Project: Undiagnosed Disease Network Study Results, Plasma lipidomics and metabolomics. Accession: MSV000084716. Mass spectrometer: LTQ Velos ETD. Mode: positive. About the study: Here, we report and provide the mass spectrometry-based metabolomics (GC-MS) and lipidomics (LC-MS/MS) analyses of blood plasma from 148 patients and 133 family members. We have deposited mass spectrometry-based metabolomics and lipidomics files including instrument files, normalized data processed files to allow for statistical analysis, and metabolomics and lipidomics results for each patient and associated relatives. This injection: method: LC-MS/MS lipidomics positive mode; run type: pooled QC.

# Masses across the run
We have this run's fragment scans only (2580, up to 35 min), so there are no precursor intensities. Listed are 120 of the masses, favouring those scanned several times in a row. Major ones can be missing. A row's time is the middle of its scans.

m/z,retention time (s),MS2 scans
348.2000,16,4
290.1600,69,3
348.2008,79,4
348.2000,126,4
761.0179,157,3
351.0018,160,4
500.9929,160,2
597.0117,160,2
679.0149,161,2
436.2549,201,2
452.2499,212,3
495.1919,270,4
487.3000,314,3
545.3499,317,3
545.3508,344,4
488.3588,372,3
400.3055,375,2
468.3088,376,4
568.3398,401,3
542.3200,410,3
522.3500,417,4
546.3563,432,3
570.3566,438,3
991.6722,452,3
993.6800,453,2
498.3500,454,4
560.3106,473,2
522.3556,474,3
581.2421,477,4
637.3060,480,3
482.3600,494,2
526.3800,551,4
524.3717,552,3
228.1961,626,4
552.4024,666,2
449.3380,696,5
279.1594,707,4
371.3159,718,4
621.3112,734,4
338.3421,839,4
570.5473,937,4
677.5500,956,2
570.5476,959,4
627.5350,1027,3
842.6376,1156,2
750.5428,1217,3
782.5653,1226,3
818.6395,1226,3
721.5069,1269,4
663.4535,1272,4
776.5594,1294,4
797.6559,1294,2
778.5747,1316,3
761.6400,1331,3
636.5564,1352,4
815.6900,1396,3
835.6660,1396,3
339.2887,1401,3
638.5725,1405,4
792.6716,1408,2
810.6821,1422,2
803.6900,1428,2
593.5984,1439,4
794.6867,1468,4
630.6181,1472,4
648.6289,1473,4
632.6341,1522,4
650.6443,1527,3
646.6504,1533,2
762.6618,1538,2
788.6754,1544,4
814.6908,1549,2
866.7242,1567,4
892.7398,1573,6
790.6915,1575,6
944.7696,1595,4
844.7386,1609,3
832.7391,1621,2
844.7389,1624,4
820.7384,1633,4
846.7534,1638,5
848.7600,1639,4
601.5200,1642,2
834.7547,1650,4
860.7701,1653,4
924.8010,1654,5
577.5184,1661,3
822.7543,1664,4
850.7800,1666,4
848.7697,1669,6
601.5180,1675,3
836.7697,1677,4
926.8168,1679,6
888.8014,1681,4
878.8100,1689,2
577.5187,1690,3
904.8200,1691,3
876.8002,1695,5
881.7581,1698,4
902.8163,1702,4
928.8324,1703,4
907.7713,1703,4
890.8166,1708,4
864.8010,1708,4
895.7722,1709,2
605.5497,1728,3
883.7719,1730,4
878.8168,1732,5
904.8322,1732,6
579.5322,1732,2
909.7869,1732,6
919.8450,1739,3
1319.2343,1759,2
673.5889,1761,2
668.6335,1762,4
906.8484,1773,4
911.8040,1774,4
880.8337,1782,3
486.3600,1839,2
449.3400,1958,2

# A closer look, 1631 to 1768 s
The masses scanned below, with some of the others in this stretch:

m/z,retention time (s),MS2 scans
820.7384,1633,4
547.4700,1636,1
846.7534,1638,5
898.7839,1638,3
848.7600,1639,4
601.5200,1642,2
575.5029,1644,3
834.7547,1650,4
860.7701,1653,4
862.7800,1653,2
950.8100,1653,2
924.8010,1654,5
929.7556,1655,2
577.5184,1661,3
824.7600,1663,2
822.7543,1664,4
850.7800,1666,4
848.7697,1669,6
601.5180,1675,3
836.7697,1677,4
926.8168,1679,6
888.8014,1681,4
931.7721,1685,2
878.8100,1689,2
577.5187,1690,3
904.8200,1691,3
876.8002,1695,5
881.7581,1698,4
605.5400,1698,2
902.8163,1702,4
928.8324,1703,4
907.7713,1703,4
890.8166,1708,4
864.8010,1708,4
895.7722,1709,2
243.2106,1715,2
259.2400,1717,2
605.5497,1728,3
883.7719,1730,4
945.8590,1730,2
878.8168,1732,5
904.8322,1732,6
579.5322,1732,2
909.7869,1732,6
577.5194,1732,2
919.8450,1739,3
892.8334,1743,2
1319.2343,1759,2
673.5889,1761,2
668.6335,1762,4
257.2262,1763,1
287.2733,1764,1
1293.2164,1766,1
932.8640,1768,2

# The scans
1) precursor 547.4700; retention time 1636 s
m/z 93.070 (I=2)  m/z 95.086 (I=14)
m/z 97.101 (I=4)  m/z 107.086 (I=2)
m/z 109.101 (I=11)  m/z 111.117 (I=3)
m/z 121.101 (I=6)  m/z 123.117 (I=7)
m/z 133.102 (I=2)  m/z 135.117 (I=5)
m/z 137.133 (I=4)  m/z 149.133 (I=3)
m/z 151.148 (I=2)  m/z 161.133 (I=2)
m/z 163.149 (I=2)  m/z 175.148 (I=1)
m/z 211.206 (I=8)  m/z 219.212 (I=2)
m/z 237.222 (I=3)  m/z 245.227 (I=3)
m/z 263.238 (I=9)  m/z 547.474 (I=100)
Likely formula C35H64O5 ([M+H-H2O]+, ion C35H63O4+). Likely class: Glycerolipids.
Assigned peaks:
93.070 = C7H9+
95.086 = C7H11+
97.101 = C7H13+
107.086 = C8H11+
109.101 = C8H13+
111.117 = C8H15+
121.101 = C9H13+
123.117 = C9H15+
133.102 = C10H13+
135.117 = C10H15+
137.133 = C10H17+
149.133 = C11H17+
151.148 = C11H19+
161.133 = C12H17+
163.149 = C12H19+
175.148 = C13H19+
211.206 = C14H27O+
219.212 = C16H27+
237.222 = C16H29O+
245.227 = C18H29+
263.238 = C18H31O+
547.474 = C35H63O4+ (precursor)

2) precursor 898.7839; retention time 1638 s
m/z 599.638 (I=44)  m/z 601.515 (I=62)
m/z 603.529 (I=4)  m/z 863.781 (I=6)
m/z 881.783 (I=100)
Best ion formula, uncertain: C57H104NO6+.
Assigned peaks:
881.783 = C57H103NO5+•

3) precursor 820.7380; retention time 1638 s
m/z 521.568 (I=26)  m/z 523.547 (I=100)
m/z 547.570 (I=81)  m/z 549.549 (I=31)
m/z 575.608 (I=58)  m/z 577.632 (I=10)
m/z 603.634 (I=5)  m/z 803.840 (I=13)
Ion formula C51H98NO6+; adduct and structure open. A better scan would help confirm this.
Assigned peaks:
521.568 = C36H73O+
523.547 = C35H71O2+

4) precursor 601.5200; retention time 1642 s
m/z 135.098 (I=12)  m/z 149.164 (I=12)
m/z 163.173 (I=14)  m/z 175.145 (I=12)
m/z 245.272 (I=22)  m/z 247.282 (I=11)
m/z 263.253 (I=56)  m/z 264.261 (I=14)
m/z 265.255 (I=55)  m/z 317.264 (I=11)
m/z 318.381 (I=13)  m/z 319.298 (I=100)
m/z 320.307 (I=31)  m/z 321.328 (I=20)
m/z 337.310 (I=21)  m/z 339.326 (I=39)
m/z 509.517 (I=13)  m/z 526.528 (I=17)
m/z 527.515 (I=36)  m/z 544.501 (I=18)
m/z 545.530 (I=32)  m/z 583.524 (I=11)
Best ion formula, uncertain: C39H69O4+.

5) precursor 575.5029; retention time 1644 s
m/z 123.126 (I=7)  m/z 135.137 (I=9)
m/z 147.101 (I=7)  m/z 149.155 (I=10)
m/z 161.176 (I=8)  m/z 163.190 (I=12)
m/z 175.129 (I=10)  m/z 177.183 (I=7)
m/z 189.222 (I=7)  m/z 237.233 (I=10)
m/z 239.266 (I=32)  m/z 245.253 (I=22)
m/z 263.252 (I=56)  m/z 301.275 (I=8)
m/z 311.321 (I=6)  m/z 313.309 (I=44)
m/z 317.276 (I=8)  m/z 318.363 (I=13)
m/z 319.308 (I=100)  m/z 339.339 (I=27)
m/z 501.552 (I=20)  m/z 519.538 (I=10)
Ion formula C37H67O4+; adduct and structure open. A better scan would help confirm this.

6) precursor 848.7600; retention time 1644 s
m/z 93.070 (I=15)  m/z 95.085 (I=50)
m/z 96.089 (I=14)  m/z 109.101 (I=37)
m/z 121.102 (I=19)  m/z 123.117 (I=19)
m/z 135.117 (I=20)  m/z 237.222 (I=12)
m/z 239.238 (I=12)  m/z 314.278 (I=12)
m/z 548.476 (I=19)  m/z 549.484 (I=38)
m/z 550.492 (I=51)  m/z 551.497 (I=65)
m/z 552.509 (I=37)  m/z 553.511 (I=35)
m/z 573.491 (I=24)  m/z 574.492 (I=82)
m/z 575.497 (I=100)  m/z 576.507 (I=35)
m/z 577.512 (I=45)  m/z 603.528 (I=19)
Ion formula C53H100NO6+; adduct and structure open. The selected precursor is its M+2 isotope peak.

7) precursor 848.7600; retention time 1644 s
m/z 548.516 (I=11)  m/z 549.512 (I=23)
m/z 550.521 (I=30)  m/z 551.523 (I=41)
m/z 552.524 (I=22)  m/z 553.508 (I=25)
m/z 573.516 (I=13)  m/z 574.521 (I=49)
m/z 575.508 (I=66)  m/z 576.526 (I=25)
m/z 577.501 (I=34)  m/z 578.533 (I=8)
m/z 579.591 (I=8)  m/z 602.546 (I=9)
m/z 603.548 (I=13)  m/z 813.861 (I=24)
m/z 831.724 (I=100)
Best ion formula, uncertain: C53H100NO6+. The selected precursor is its M+2 isotope peak.

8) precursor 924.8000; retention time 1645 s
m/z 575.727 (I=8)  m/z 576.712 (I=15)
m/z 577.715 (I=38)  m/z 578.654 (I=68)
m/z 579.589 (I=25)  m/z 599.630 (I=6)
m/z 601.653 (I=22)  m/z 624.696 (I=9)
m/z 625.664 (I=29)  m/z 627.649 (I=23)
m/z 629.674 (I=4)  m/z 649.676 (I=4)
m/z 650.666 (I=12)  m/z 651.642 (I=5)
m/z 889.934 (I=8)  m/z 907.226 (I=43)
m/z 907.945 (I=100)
Best ion formula, uncertain: C59H106NO6+.

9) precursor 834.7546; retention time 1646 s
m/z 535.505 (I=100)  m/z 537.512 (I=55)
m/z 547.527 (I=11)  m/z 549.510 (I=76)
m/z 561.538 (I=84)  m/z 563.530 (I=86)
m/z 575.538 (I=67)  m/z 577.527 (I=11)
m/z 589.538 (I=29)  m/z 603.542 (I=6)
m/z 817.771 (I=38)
Ion formula C52H100NO6+; adduct and structure open. A better scan would help confirm this.
Assigned peaks:
575.538 = C38H71O3+
589.538 = C35H73O6+

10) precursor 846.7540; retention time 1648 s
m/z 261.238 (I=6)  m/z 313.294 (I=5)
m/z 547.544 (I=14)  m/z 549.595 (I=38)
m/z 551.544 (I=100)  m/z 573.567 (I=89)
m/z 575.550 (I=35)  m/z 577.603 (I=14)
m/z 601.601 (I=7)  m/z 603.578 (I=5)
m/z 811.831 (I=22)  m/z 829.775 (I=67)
Best ion formula, uncertain: C53H100NO6+.

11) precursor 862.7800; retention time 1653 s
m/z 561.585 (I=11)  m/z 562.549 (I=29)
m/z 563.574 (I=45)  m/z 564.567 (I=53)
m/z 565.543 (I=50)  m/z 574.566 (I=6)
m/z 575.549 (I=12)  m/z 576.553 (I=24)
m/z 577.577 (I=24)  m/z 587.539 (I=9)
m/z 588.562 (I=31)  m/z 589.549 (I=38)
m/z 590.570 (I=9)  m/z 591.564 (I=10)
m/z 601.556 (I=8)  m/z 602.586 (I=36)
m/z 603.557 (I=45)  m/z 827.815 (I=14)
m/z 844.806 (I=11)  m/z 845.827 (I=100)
Best ion formula, uncertain: C54H102NO6+. The selected precursor is its M+2 isotope peak.

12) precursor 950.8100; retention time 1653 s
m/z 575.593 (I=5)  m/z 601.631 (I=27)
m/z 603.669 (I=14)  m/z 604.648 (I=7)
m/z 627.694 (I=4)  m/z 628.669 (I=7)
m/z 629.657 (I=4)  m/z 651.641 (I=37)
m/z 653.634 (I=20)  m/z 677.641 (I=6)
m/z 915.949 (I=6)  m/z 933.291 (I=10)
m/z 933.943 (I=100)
Ion formula C61H106NO6+; adduct and structure open. The selected precursor is its M+2 isotope peak.

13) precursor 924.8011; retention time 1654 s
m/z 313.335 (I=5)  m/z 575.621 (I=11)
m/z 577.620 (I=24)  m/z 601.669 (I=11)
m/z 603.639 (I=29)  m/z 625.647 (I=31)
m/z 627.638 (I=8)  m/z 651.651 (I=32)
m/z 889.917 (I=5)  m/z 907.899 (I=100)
Ion formula C59H106NO6+; adduct and structure open. A better scan would help confirm this.

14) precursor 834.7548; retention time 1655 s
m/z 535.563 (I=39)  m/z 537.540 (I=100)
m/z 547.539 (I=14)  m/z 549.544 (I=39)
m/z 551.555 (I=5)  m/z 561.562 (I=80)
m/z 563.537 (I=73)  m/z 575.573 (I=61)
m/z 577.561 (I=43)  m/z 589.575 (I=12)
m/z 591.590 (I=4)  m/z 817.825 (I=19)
Best ion formula, uncertain: C52H100NO6+.

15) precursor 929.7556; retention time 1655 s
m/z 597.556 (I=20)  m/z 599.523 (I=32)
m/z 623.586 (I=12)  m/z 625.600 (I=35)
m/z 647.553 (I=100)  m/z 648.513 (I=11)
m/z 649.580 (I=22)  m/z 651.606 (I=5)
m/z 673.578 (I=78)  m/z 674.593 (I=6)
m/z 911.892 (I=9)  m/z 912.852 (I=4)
Ion formula C59H102NaO6+; adduct and structure open. A better scan would help confirm this.
Assigned peaks:
597.556 = C39H74NaO2+
599.523 = C36H71O6+
648.513 = C43H68O4+•
649.580 = C41H77O5+

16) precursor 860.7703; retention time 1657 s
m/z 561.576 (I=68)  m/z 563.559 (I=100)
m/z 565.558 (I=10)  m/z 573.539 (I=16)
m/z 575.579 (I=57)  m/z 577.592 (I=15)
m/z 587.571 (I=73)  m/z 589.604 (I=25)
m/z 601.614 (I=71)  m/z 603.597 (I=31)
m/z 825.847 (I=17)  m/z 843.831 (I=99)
Best ion formula, uncertain: C54H102NO6+.

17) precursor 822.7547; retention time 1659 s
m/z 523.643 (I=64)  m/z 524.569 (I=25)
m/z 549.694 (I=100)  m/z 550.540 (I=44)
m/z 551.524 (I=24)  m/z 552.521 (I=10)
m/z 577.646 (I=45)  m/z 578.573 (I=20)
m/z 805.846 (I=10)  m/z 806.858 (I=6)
Best ion formula, uncertain: C51H100NO6+.

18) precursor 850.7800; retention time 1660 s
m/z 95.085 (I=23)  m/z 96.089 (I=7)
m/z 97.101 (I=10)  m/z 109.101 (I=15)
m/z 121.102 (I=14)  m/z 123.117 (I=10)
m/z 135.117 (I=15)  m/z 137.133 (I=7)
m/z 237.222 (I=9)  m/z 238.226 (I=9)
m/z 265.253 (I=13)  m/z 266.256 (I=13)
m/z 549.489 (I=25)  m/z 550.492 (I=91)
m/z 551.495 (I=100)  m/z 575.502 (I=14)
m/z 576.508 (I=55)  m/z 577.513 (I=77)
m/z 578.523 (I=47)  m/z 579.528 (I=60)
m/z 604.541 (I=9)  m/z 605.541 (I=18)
Best ion formula, uncertain: C53H102NO6+. The selected precursor is its M+2 isotope peak.

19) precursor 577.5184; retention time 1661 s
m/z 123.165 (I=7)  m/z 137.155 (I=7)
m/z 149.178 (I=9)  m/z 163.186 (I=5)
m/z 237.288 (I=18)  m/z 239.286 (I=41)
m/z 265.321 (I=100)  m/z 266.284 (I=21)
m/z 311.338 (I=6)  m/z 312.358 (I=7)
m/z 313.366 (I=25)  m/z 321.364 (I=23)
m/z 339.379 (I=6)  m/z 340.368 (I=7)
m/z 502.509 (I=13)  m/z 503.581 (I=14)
Ion formula C37H69O4+; adduct and structure open. A better scan would help confirm this.

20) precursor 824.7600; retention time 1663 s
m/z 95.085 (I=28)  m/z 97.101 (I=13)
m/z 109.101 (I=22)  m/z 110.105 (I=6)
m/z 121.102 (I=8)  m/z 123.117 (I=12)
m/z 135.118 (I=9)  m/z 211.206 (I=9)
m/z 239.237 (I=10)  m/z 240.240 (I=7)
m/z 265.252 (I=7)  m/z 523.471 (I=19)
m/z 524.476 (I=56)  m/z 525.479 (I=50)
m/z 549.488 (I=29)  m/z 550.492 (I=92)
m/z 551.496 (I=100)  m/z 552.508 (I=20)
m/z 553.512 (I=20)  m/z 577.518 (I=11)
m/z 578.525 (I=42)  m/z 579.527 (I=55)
Best ion formula, uncertain: C51H100NO6+. The selected precursor is its M+2 isotope peak.

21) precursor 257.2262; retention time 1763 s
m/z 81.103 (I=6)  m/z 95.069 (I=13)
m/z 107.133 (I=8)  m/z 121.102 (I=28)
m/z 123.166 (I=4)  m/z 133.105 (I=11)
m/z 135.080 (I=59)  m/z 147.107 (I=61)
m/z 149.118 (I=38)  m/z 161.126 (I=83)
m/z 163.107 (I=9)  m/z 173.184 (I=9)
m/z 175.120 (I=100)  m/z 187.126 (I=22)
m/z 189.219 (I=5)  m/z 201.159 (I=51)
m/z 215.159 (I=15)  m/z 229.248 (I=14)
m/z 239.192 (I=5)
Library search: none. No formula scored well. By mass alone: 121.102 C9H13+.

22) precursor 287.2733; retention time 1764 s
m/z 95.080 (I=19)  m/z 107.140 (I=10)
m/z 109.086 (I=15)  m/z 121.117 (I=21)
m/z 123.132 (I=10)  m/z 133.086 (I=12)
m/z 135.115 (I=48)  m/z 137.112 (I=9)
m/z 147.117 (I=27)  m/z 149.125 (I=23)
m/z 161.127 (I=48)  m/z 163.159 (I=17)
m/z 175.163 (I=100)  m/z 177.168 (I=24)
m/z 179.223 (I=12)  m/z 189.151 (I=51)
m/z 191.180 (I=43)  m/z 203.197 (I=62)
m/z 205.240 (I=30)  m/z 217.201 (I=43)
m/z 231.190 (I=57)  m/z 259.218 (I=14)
Ion formula C21H35+; adduct and structure open. A better scan would help confirm this. Some main peaks are unassigned, so the spectrum may be mixed.

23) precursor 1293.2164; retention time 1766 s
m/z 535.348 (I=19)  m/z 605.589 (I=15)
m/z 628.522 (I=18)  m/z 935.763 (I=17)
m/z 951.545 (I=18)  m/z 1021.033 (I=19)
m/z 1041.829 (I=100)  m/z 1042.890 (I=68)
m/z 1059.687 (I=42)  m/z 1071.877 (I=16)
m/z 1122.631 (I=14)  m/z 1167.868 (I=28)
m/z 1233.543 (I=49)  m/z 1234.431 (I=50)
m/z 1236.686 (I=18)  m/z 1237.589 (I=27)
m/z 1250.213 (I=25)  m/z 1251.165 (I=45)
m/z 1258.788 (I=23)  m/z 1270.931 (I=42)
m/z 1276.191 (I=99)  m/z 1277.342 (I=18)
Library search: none. No formula scored well. Mass differences fit NH3 to 1276.191, HNCO to 1250.213.

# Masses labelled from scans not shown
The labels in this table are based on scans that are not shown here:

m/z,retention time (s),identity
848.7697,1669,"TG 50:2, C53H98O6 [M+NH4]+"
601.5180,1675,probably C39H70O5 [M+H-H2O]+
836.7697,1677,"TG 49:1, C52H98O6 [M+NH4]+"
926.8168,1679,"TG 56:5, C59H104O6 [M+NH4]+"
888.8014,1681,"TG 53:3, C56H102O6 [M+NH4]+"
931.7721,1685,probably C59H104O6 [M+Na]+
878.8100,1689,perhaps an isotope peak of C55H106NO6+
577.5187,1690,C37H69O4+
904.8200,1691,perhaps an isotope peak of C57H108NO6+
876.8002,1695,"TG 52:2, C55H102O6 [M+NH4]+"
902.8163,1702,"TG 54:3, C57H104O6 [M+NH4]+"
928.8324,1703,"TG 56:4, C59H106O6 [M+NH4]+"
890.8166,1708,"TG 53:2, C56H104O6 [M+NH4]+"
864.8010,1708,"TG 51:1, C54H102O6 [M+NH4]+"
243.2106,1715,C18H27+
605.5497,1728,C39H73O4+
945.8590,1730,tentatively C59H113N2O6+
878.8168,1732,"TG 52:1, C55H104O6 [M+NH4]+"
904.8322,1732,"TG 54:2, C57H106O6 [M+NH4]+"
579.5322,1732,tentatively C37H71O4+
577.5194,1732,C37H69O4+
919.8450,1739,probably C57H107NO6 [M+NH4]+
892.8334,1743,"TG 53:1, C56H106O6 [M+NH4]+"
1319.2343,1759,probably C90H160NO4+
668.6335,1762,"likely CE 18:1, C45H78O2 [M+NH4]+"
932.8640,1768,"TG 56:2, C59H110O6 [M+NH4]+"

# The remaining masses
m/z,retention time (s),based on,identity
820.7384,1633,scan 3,probably C51H98NO6+
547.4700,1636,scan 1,probably C35H64O5 [M+H-H2O]+
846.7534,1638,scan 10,tentatively C53H100NO6+
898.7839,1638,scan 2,tentatively C57H104NO6+
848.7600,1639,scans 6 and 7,perhaps an isotope peak of C53H100NO6+
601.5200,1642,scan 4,tentatively C39H69O4+
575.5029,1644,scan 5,probably C37H67O4+
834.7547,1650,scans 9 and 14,probably C52H100NO6+
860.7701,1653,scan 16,tentatively C54H102NO6+
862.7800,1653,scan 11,perhaps an isotope peak of C54H102NO6+
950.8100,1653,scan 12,perhaps an isotope peak of C61H106NO6+
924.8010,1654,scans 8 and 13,tentatively C59H106NO6+
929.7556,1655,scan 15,probably C59H102NaO6+
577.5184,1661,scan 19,probably C37H69O4+
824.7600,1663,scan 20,perhaps an isotope peak of C51H100NO6+
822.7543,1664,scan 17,tentatively C51H100NO6+
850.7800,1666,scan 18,perhaps an isotope peak of C53H102NO6+
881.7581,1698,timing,probably [M+Na]+ of the molecule that gives 876.8002 (TG 52:2)
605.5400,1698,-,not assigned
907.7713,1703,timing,probably [M+Na]+ of the molecule that gives 902.8163 (TG 54:3)
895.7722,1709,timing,probably [M+Na]+ of the molecule that gives 890.8166 (TG 53:2)
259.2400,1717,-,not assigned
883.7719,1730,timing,probably [M+Na]+ of the molecule that gives 878.8168 (TG 52:1)
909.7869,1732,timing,probably [M+Na]+ of the molecule that gives 904.8322 (TG 54:2)
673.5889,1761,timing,probably [M+Na]+ of the molecule that gives 668.6335 (likely CE 18:1)
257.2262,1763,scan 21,not assigned
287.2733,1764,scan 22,probably C21H35+ (the spectrum may be mixed)
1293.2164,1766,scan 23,not assigned

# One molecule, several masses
- At 1695 s, 2 masses probably come from one molecule, TG 52:2 (C55H102O6): 876.8002 [M+NH4]+ and 881.7581 [M+Na]+.
- At 1702 s, 2 masses probably come from one molecule, TG 54:3 (C57H104O6): 902.8163 [M+NH4]+ and 907.7713 [M+Na]+.
- At 1708 s, 2 masses probably come from one molecule, TG 53:2 (C56H104O6): 890.8166 [M+NH4]+ and 895.7722 [M+Na]+.
- At 1732 s, 2 masses probably come from one molecule, TG 52:1 (C55H104O6): 878.8168 [M+NH4]+ and 883.7719 [M+Na]+.
- At 1732 s, 2 masses probably come from one molecule, TG 54:2 (C57H106O6): 904.8322 [M+NH4]+ and 909.7869 [M+Na]+.
- At 1762 s, 2 masses probably come from one molecule, likely CE 18:1 (C45H78O2): 668.6335 [M+NH4]+ and 673.5889 [M+Na]+.